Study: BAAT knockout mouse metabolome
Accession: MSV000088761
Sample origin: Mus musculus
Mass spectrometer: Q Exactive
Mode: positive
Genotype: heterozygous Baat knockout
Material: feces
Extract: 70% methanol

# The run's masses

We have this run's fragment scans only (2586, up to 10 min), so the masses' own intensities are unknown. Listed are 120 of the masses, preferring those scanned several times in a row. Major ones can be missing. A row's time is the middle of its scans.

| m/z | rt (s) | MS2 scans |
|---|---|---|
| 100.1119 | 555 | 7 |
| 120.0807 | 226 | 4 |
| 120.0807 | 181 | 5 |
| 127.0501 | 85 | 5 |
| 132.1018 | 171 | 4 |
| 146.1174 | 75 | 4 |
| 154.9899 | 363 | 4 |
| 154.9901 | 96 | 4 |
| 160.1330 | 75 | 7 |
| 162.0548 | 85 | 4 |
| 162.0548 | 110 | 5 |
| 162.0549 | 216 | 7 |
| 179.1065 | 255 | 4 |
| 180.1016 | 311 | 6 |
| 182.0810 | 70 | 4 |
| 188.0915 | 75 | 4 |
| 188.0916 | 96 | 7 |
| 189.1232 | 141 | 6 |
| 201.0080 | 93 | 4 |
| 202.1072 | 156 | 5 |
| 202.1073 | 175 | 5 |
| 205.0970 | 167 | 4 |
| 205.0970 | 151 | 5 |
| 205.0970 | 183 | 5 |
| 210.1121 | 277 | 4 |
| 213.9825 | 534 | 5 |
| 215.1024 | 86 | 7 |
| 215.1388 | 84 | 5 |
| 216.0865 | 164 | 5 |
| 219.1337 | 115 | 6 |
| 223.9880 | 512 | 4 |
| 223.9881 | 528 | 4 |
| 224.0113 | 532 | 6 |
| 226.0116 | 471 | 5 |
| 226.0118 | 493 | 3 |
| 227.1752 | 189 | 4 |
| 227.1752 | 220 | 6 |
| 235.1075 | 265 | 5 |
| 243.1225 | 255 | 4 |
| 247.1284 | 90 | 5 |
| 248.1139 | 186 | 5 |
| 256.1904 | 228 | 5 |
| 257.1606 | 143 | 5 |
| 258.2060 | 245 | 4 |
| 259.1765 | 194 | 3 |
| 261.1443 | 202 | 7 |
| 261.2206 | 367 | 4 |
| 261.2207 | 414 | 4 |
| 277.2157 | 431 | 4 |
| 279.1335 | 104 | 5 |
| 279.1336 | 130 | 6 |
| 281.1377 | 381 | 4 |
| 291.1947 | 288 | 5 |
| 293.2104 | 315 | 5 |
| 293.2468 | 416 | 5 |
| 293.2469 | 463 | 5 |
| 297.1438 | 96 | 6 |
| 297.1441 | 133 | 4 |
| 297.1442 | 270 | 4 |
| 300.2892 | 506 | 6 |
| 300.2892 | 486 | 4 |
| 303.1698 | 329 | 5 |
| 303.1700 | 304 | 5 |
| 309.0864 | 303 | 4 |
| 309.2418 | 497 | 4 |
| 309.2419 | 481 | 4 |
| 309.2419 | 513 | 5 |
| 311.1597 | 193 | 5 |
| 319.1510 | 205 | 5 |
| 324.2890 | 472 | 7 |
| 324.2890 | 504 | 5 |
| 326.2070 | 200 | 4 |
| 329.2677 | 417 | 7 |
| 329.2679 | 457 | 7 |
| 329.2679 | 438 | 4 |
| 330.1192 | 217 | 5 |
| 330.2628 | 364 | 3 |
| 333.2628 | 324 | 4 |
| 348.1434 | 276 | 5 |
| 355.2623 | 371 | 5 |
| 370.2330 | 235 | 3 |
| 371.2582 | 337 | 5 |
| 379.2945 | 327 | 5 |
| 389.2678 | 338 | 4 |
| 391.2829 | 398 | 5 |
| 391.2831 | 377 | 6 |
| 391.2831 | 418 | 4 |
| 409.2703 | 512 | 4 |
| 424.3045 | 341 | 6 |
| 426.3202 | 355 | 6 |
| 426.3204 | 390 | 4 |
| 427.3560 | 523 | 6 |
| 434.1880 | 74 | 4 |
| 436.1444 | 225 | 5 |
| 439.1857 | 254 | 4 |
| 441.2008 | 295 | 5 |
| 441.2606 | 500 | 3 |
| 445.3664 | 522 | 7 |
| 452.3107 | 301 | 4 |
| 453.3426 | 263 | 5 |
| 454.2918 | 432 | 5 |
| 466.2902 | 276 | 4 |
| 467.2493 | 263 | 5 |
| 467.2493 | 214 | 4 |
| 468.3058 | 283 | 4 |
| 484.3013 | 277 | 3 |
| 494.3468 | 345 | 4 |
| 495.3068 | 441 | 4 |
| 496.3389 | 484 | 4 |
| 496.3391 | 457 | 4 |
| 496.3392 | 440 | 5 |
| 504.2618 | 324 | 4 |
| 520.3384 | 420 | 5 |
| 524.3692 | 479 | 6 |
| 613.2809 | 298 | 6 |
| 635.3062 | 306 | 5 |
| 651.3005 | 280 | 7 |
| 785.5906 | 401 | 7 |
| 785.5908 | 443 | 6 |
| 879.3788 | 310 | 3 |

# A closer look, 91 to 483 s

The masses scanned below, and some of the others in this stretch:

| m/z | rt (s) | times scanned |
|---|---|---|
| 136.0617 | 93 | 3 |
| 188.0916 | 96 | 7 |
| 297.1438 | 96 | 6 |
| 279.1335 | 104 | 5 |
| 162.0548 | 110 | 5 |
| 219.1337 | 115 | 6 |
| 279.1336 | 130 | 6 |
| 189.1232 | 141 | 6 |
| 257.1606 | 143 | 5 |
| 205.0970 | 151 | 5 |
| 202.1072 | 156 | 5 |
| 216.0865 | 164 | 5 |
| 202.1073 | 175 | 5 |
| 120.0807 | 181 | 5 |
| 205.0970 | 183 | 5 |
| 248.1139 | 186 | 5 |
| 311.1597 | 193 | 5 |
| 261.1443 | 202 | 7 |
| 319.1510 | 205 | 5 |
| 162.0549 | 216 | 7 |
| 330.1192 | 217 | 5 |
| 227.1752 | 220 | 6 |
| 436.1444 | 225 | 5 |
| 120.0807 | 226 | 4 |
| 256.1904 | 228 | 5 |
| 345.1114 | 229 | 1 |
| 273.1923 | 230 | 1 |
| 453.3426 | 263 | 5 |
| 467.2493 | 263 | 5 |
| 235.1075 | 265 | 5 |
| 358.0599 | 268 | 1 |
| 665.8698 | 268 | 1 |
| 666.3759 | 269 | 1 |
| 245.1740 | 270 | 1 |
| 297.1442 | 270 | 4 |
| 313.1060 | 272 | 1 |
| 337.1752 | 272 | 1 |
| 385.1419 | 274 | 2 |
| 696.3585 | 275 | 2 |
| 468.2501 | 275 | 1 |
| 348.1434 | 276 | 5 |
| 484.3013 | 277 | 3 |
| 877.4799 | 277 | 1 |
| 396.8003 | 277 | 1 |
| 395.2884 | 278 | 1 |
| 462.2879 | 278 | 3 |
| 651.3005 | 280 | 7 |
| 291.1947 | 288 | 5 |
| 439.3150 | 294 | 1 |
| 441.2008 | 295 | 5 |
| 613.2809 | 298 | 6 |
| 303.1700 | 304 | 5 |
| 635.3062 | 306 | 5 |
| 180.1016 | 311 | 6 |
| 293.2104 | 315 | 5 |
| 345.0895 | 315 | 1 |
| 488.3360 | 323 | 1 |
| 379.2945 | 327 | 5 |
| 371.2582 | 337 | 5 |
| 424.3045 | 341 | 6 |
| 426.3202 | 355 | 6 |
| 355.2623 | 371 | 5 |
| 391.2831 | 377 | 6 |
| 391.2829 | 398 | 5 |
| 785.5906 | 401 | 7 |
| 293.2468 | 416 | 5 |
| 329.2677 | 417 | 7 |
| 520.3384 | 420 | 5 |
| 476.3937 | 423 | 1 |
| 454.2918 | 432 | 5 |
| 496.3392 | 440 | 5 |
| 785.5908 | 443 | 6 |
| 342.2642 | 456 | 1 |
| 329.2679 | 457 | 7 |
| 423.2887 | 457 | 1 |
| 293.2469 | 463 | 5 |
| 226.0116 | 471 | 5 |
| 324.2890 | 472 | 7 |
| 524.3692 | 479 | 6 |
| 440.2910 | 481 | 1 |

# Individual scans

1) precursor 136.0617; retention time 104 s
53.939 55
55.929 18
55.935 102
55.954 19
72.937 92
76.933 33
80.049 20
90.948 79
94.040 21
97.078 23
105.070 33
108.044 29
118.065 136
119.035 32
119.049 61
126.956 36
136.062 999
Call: Best ion formula, uncertain: C5H6N5+.

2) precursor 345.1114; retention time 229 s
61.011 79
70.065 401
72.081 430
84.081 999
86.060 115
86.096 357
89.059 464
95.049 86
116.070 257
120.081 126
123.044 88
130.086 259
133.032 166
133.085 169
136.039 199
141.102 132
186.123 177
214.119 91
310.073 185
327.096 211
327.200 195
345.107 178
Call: Mass differences fit H2O + NH3 to 310.073. Low-mass fragments fit 141.102 C7H13N2O+, 133.085 C6H13O3+, 130.086 C6H12NO2+, 123.044 C7H7O2+, 120.081 C8H10N+, 116.070 C5H10NO2+, 89.059 C4H9O2+, 86.096 C5H12N+, 86.060 C4H8NO+, 84.081 C5H10N+, 72.081 C4H10N+, 70.065 C4H8N+. Commonly read as 133.085 (polyethylene glycol unit), 89.059 (polyethylene glycol unit), 86.096 (leucine or isoleucine immonium), though other structures fit. Formula: undetermined. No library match.

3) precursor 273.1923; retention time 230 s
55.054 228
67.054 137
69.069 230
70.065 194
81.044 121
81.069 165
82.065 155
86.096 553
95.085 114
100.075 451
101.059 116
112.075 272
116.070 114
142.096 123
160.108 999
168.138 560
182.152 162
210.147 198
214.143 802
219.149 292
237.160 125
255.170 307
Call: Ion C12H25N4O3+, likely [M+H]+ of C12H24N4O3; structure open. (p = 0.81).
Possible structures for C12H24N4O3 [M+H]+ (probability): 14% CCC(C)C(NC(=O)CCCCNC(=N)N)C(=O)O (in silico) | 5% CC(C)CC(NC(=O)CCCCNC(=N)N)C(=O)O (in silico) | 81% not listed
Peak assignments: 55.054 C4H7+ | 67.054 C5H7+ | 69.069 C5H9+ | 70.065 C4H8N+ | 81.044 C4H5N2+ | 81.069 C6H9+ | 82.065 C5H8N+ | 86.096 C5H12N+ | 95.085 C7H11+ | 100.075 C5H10NO+ | 101.059 C5H9O2+ | 112.075 C6H10NO+ | 116.070 C5H10NO2+ | 142.096 C6H12N3O+ | 160.108 C6H14N3O2+ | 168.138 C10H18NO+ | 210.147 C10H18N4O+• | 214.143 C11H20NO3+ (loss of CH5N3)

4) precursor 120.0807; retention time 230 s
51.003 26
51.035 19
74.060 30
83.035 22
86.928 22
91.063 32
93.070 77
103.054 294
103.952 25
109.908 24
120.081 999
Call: Ion formula C8H10N+; adduct and structure open. This scan alone may not settle the call. (p = 0.98).
Peak assignments: 93.070 C7H9+ (loss of HCN) | 103.054 C8H7+ (loss of NH3) | 120.081 C8H10N+ (precursor)

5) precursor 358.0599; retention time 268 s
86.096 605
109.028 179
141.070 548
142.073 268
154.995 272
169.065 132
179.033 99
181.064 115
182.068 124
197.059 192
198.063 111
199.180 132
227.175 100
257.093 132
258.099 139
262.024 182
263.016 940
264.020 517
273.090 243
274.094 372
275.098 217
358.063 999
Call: Reads as metal adduct ion. (p = 0.66)

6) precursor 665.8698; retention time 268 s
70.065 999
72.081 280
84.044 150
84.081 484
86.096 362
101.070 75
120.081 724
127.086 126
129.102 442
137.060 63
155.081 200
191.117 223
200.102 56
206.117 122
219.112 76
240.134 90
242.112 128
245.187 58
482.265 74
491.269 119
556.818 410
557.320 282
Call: Low-mass fragments fit 155.081 C7H11N2O2+, 137.060 C8H9O2+, 129.102 C6H13N2O+, 127.086 C6H11N2O+, 120.081 C8H10N+, 101.070 C4H9N2O+, 86.096 C5H12N+, 84.081 C5H10N+, 84.044 C4H6NO+, 72.081 C4H10N+, 70.065 C4H8N+. Commonly read as 120.081 (phenylalanine immonium), 86.096 (leucine or isoleucine immonium), 84.081 (lysine or pipecolate immonium), though other structures fit. Formula: undetermined. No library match.

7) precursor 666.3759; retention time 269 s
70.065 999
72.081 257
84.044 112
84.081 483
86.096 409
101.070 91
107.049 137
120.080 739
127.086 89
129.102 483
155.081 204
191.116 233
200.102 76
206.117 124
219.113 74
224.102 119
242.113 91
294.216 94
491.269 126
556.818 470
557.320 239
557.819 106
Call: Low-mass fragments fit 155.081 C7H11N2O2+, 129.102 C6H13N2O+, 127.086 C6H11N2O+, 120.080 C8H10N+, 107.049 C7H7O+, 101.070 C4H9N2O+, 86.096 C5H12N+, 84.081 C5H10N+, 84.044 C4H6NO+, 72.081 C4H10N+, 70.065 C4H8N+. Commonly read as 120.080 (phenylalanine immonium), 86.096 (leucine or isoleucine immonium), 84.081 (lysine or pipecolate immonium), though other structures fit. Formula: undetermined. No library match.

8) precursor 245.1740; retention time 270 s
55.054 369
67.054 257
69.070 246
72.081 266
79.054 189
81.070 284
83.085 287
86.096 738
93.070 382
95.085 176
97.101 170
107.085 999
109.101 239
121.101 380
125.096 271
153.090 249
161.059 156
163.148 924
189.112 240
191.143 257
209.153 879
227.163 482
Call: Mass differences fit H2O to 227.163, 2 H2O to 209.153, 3 H2O to 191.143, C4H8 to 189.112. Low-mass fragments fit 125.096 C8H13O+, 109.101 C8H13+, 97.101 C7H13+, 95.085 C7H11+, 86.096 C5H12N+, 83.085 C6H11+, 81.070 C6H9+, 72.081 C4H10N+, 69.070 C5H9+, 67.054 C5H7+, 55.054 C4H7+. Commonly read as 86.096 (leucine or isoleucine immonium), though other structures fit. Formula: undetermined. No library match.

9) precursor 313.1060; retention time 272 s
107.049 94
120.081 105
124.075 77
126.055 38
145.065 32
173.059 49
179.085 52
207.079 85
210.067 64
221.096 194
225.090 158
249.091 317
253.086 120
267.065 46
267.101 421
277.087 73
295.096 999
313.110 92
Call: Mass differences fit H2O to 295.096, CH2O2 to 267.101, C2H4O2 to 253.086, CH2O2 + H2O to 249.091. Tentative formulas, best first: C18H17O5+, score 0.87; C10H21N2O7S+, score 0.13. The first would be C18H16O5 as [M+H]+. Assuming C18H17O5+: fragment formulas: 295.096 C18H15O4+, 277.087 C18H13O3+, 267.101 C17H15O3+, 267.065 C16H11O4+, 253.086 C16H13O3+, 249.091 C17H13O2+, 225.090 C15H13O2+, 221.096 C16H13O+, 207.079 C15H11O+, 179.085 C14H11+, 173.059 C11H9O2+, 107.049 C7H7O+. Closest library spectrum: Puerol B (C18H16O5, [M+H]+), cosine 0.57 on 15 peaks; too weak to name it.

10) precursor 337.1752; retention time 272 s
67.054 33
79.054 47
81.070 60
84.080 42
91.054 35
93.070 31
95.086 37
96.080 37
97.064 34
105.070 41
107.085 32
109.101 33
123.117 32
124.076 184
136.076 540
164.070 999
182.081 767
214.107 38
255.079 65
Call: Best ion formula, uncertain: C17H25N2O5+. Another ion of the same compound would help confirm this. (p = 0.89).
Peak assignments: 79.054 C6H7+ | 81.070 C6H9+ | 84.080 C5H10N+ | 105.070 C8H9+ | 124.076 C7H10NO+ | 136.076 C8H10NO+ | 164.070 C9H10NO2+ | 182.081 C9H12NO3+

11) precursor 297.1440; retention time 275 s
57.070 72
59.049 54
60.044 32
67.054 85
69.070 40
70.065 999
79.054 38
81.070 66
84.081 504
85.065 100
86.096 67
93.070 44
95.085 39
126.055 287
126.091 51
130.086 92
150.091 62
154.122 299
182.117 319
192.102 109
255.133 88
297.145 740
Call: Best ion formula, uncertain: C14H21N2O5+. (p = 0.50).
Peak assignments: 57.070 C4H9+ | 59.049 C3H7O+ | 67.054 C5H7+ | 69.070 C5H9+ | 70.065 C4H8N+ | 81.070 C6H9+ | 84.081 C5H10N+ | 85.065 C5H9O+ | 86.096 C5H12N+ | 93.070 C7H9+ | 126.055 C6H8NO2+ | 126.091 C7H12NO+ | 130.086 C6H12NO2+ | 150.091 C9H12NO+ | 154.122 C9H16NO+ | 182.117 C10H16NO2+ | 192.102 C11H14NO2+ | 255.133 C12H19N2O4+ (loss of C2H2O) | 297.145 C14H21N2O5+ (precursor)

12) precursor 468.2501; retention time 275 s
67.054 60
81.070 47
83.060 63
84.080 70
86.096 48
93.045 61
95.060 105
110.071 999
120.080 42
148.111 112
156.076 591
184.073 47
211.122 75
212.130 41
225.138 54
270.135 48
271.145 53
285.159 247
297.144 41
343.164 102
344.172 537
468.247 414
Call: Low-mass fragments fit 156.076 C6H10N3O2+, 148.111 C10H14N+, 110.071 C5H8N3+, 95.060 C5H7N2+, 93.045 C5H5N2+, 84.080 C5H10N+, 83.060 C4H7N2+, 67.054 C5H7+. Commonly read as 110.071 (histidine immonium), though other structures fit. Formula: undetermined. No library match.

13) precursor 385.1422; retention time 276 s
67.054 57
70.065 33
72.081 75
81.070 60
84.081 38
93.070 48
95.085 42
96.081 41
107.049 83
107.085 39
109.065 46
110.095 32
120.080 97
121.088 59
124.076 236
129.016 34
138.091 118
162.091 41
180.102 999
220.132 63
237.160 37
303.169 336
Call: Tentative formulas, best first: C17H25N2O6S+, score 0.66. The first would be C17H24N2O6S as [M+H]+. Assuming C17H25N2O6S+: assigned product ions: 303.169 C17H23N2O3+, 220.132 C13H18NO2+, 180.102 C10H14NO2+, 162.091 C10H12NO+, 138.091 C8H12NO+, 124.076 C7H10NO+, 120.080 C8H10N+, 109.065 C7H9O+, 107.049 C7H7O+, 96.081 C6H10N+, 95.085 C7H11+, 93.070 C7H9+, 81.070 C6H9+, 72.081 C4H10N+, 67.054 C5H7+. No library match.

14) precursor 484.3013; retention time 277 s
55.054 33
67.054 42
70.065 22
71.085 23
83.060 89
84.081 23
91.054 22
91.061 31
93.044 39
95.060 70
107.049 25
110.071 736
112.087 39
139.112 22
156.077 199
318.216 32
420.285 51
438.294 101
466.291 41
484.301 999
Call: Ion C24H42N3O7+, likely [M+H]+ of C24H41N3O7; structure open. This scan alone may not settle the call. (p = 0.76).
Peak assignments: 55.054 C4H7+ | 67.054 C5H7+ | 83.060 C4H7N2+ | 93.044 C5H5N2+ | 95.060 C5H7N2+ | 110.071 C5H8N3+ | 112.087 C5H10N3+ | 156.077 C6H10N3O2+ | 318.216 C18H28N3O2+ | 420.285 C23H38N3O4+ (loss of CH2O2 + H2O) | 438.294 C23H40N3O5+ (loss of CH2O2) | 466.291 C24H40N3O6+ (loss of H2O) | 484.301 C24H42N3O7+ (precursor)

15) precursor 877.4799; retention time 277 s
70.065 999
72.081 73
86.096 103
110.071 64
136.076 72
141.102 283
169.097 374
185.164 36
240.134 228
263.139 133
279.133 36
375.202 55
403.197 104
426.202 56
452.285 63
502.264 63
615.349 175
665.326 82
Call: Ion C45H65N8O10+, likely [M+H]+ of C45H64N8O10; structure open. (p = 0.82).
Peak assignments: 70.065 C4H8N+ | 72.081 C4H10N+ | 86.096 C5H12N+ | 110.071 C5H8N3+ | 136.076 C8H10NO+ | 141.102 C7H13N2O+ | 169.097 C8H13N2O2+ | 240.134 C11H18N3O3+ | 263.139 C14H19N2O3+ | 615.349 C31H47N6O7+

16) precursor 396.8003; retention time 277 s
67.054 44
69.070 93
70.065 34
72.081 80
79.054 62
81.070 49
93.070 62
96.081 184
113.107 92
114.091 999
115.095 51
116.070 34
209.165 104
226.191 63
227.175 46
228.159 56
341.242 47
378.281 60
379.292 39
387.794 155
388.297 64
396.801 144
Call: Low-mass fragments fit 114.091 C6H12NO+, 113.107 C6H13N2+, 96.081 C6H10N+, 93.070 C7H9+, 79.054 C6H7+, 72.081 C4H10N+, 69.070 C5H9+. Formula: undetermined. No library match.

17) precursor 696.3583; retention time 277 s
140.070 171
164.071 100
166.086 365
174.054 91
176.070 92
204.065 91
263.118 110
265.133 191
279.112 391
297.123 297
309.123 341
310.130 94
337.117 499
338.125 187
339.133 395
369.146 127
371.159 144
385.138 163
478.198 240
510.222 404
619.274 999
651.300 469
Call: Mass differences fit C2H7N to 651.300. Low-mass fragments fit 140.070 C7H10NO2+. Formula: undetermined. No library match.

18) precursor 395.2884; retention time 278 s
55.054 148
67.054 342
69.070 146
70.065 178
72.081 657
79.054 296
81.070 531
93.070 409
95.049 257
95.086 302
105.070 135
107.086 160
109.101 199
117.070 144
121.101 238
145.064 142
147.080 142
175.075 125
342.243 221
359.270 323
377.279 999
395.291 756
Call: Ion C22H39N2O4+, likely [M+H]+ of C22H38N2O4; structure open. This scan alone may not settle the call. (p = 0.80).
Peak assignments: 55.054 C4H7+ | 67.054 C5H7+ | 69.070 C5H9+ | 70.065 C4H8N+ | 72.081 C4H10N+ | 79.054 C6H7+ | 81.070 C6H9+ | 93.070 C7H9+ | 95.049 C6H7O+ | 95.086 C7H11+ | 105.070 C8H9+ | 107.086 C8H11+ | 109.101 C8H13+ | 117.070 C9H9+ | 121.101 C9H13+ | 145.064 C10H9O+ | 147.080 C10H11O+ | 175.075 C11H11O2+ | 342.243 C22H32NO2+ (loss of 2 H2O + NH3) | 359.270 C22H35N2O2+ (loss of 2 H2O) | 377.279 C22H37N2O3+ (loss of H2O) | 395.291 C22H39N2O4+ (precursor)

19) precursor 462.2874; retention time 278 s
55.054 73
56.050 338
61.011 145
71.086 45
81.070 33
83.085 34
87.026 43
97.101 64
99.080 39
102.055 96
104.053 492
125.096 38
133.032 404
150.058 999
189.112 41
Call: Best ion formula, uncertain: C23H44NO6S+. (p = 0.72).
Peak assignments: 55.054 C4H7+ | 56.050 C3H6N+ | 61.011 C2H5S+ | 71.086 C5H11+ | 87.026 C4H7S+ | 97.101 C7H13+ | 102.055 C4H8NO2+ | 104.053 C4H10NS+ | 133.032 C5H9O2S+ | 150.058 C5H12NO2S+ | 189.112 C9H17O4+

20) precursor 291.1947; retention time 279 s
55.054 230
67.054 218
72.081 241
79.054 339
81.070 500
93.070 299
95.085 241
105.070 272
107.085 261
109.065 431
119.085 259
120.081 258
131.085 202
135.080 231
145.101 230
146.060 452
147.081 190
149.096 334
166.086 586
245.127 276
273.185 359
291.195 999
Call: Mass differences fit H2O to 273.185. Low-mass fragments fit 149.096 C10H13O+, 145.101 C11H13+, 135.080 C9H11O+, 131.085 C10H11+, 119.085 C9H11+, 109.065 C7H9O+, 107.085 C8H11+, 105.070 C8H9+, 95.085 C7H11+, 93.070 C7H9+, 81.070 C6H9+, 79.054 C6H7+, 72.081 C4H10N+, 67.054 C5H7+, 55.054 C4H7+. Formula: undetermined. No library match.

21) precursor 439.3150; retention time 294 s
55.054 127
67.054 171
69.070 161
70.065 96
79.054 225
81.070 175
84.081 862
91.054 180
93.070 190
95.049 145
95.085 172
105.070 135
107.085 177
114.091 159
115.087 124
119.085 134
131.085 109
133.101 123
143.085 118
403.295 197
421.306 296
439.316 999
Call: Ion C24H43N2O5+, likely [M+H]+ of C24H42N2O5; structure open. (p = 0.82).
Peak assignments: 55.054 C4H7+ | 67.054 C5H7+ | 69.070 C5H9+ | 70.065 C4H8N+ | 79.054 C6H7+ | 81.070 C6H9+ | 84.081 C5H10N+ | 91.054 C7H7+ | 93.070 C7H9+ | 95.049 C6H7O+ | 95.085 C7H11+ | 105.070 C8H9+ | 107.085 C8H11+ | 114.091 C6H12NO+ | 115.087 C5H11N2O+ | 119.085 C9H11+ | 131.085 C10H11+ | 133.101 C10H13+ | 143.085 C11H11+ | 403.295 C24H39N2O3+ (loss of 2 H2O) | 421.306 C24H41N2O4+ (loss of H2O) | 439.316 C24H43N2O5+ (precursor)

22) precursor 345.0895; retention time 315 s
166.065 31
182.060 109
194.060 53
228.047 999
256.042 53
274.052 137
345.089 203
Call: Ion C17H17N2O4S+, likely [M+H]+ of C17H16N2O4S; structure open. (p = 0.80).
Peak assignments: 182.060 C12H8NO+ | 194.060 C13H8NO+ | 228.047 C13H10NOS+ | 256.042 C14H10NO2S+ (loss of C3H7NO2) | 274.052 C14H12NO3S+ (loss of C3H5NO) | 345.089 C17H17N2O4S+ (precursor)

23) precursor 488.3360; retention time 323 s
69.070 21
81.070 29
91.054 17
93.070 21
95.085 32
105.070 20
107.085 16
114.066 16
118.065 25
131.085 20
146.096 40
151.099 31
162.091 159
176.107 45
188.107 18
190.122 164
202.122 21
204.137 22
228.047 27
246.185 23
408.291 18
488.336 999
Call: Precursor ion composition C29H46NO5+; no structure assigned.
Peak assignments: 69.070 C5H9+ | 81.070 C6H9+ | 91.054 C7H7+ | 93.070 C7H9+ | 95.085 C7H11+ | 105.070 C8H9+ | 107.085 C8H11+ | 118.065 C8H8N+ | 131.085 C10H11+ | 146.096 C10H12N+ | 151.099 C9H13NO+• | 162.091 C10H12NO+ | 176.107 C11H14NO+ | 188.107 C12H14NO+ | 190.122 C12H16NO+ | 202.122 C13H16NO+ | 204.137 C13H18NO+ | 246.185 C16H24NO+ | 488.336 C29H46NO5+ (precursor)

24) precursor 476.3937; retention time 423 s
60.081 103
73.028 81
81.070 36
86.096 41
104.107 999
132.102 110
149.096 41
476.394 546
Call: The ion is best explained as C26H54NO6+.
Peak assignments: 73.028 C3H5O2+ | 149.096 C10H13O+ | 476.394 C26H54NO6+ (precursor)

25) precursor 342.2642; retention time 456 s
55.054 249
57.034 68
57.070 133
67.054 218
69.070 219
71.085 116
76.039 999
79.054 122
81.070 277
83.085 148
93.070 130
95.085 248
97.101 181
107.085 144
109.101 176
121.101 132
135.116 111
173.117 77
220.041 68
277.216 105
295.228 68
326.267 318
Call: Ion formula C19H36NO4+; adduct and structure open. (p = 1.00).
Peak assignments: 55.054 C4H7+ | 57.034 C3H5O+ | 57.070 C4H9+ | 67.054 C5H7+ | 69.070 C5H9+ | 71.085 C5H11+ | 76.039 C2H6NO2+ | 79.054 C6H7+ | 81.070 C6H9+ | 83.085 C6H11+ | 93.070 C7H9+ | 95.085 C7H11+ | 97.101 C7H13+ | 107.085 C8H11+ | 109.101 C8H13+ | 121.101 C9H13+ | 135.116 C10H15+ | 173.117 C9H17O3+ | 277.216 C18H29O2+

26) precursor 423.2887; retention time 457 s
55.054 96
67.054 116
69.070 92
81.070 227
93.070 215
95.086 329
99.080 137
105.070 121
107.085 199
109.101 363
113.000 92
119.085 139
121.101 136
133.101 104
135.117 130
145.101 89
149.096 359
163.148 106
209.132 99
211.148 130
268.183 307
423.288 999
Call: Ion formula C28H39O3+; adduct and structure open. (p = 0.93).
Peak assignments: 55.054 C4H7+ | 67.054 C5H7+ | 69.070 C5H9+ | 81.070 C6H9+ | 93.070 C7H9+ | 95.086 C7H11+ | 99.080 C6H11O+ | 105.070 C8H9+ | 107.085 C8H11+ | 109.101 C8H13+ | 119.085 C9H11+ | 121.101 C9H13+ | 133.101 C10H13+ | 135.117 C10H15+ | 145.101 C11H13+ | 149.096 C10H13O+ | 163.148 C12H19+ | 209.132 C16H17+ | 211.148 C16H19+ | 268.183 C19H24O+• | 423.288 C28H39O3+ (precursor)

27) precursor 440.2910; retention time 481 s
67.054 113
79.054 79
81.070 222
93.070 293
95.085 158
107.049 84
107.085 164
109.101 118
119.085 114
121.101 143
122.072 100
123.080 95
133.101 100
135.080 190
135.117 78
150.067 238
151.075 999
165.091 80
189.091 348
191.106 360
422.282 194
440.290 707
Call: Best formula C24H42NO4P as [M+H]+; not identified further.
Peak assignments: 67.054 C5H7+ | 79.054 C6H7+ | 81.070 C6H9+ | 93.070 C7H9+ | 95.085 C7H11+ | 107.049 C7H7O+ | 107.085 C8H11+ | 109.101 C8H13+ | 119.085 C9H11+ | 121.101 C9H13+ | 123.080 C8H11O+ | 133.101 C10H13+ | 135.080 C9H11O+ | 135.117 C10H15+ | 422.282 C24H41NO3P+ (loss of H2O) | 440.290 C24H43NO4P+ (precursor)

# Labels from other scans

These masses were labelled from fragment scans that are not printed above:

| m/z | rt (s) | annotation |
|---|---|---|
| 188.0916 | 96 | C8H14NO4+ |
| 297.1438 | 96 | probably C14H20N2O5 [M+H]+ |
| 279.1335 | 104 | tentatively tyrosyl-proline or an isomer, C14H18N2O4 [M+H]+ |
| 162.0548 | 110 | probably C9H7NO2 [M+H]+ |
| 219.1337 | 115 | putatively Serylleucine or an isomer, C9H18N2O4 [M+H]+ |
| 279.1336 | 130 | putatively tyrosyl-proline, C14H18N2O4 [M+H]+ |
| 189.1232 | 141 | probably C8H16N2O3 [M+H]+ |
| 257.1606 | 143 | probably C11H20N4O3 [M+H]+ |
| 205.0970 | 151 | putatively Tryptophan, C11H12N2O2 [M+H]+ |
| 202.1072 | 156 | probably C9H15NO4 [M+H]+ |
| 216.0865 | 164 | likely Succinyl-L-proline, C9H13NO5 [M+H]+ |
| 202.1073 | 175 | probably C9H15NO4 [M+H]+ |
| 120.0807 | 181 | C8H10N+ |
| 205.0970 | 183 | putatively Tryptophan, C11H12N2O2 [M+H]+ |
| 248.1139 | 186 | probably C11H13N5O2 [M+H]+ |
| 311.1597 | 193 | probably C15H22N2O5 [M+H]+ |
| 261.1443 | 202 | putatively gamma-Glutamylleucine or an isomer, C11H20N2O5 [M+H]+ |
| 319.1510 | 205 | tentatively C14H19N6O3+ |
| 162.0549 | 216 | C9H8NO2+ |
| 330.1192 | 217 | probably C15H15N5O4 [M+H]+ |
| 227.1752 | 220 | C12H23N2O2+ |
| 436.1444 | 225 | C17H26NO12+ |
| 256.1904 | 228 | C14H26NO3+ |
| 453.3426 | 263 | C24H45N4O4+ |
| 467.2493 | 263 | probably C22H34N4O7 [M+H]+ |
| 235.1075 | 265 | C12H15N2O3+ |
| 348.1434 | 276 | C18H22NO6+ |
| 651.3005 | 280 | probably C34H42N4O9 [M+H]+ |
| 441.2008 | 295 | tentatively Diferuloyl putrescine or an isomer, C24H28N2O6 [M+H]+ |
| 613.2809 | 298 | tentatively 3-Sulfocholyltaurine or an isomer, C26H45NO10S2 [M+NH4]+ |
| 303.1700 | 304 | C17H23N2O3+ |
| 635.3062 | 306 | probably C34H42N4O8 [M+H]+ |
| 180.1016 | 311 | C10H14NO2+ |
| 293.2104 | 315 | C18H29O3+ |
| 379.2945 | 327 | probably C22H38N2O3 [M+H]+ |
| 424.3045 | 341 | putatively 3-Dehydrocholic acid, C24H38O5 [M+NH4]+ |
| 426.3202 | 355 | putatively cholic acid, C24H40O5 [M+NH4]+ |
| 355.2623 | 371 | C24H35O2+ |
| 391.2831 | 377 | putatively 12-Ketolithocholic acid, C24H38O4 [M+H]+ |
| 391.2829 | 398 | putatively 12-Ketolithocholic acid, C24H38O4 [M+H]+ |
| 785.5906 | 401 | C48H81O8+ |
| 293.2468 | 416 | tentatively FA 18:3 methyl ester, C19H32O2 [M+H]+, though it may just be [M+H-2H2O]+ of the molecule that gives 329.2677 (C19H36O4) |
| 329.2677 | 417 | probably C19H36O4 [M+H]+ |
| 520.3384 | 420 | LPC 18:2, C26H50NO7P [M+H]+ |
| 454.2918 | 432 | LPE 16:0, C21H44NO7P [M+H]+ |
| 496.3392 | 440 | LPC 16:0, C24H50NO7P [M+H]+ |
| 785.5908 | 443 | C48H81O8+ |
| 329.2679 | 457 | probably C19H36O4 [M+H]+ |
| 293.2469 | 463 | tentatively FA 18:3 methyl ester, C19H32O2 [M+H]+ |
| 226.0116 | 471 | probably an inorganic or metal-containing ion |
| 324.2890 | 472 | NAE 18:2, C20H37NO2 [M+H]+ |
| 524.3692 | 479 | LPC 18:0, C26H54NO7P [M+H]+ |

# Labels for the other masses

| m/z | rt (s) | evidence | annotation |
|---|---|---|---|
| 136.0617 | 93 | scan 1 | tentatively C5H6N5+ |
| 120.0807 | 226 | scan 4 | probably C8H10N+ |
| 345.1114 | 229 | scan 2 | not assigned |
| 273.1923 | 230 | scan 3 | probably C12H24N4O3 [M+H]+ |
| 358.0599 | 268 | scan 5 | probably a metal adduct ion |
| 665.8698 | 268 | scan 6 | not assigned |
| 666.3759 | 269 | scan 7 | not assigned |
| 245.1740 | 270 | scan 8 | not assigned |
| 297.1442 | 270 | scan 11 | tentatively C14H21N2O5+ |
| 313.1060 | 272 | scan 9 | not assigned |
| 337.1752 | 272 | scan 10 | tentatively C17H25N2O5+ |
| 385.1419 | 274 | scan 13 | not assigned |
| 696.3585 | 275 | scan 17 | not assigned |
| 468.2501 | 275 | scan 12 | not assigned |
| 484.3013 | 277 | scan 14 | probably C24H41N3O7 [M+H]+ |
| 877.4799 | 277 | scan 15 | probably C45H64N8O10 [M+H]+ |
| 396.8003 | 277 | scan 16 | not assigned |
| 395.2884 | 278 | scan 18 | probably C22H38N2O4 [M+H]+ |
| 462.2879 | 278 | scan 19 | tentatively C23H44NO6S+ |
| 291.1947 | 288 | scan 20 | not assigned |
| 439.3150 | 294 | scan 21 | probably C24H42N2O5 [M+H]+ |
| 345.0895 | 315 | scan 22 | probably C17H16N2O4S [M+H]+ |
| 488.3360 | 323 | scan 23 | C29H46NO5+ |
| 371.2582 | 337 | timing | probably [M+H-2H2O]+ of the molecule that gives 424.3045 (putatively 3-Dehydrocholic acid) |
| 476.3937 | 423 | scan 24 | C26H54NO6+ |
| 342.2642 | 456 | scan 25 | C19H36NO4+ |
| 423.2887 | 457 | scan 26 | C28H39O3+ |
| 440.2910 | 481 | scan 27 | probably C24H42NO4P [M+H]+ |

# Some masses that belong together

- At 341 s, 2 masses probably come from one molecule, putatively 3-Dehydrocholic acid (C24H38O5): 424.3045 [M+NH4]+ and 371.2582 [M+H-2H2O]+.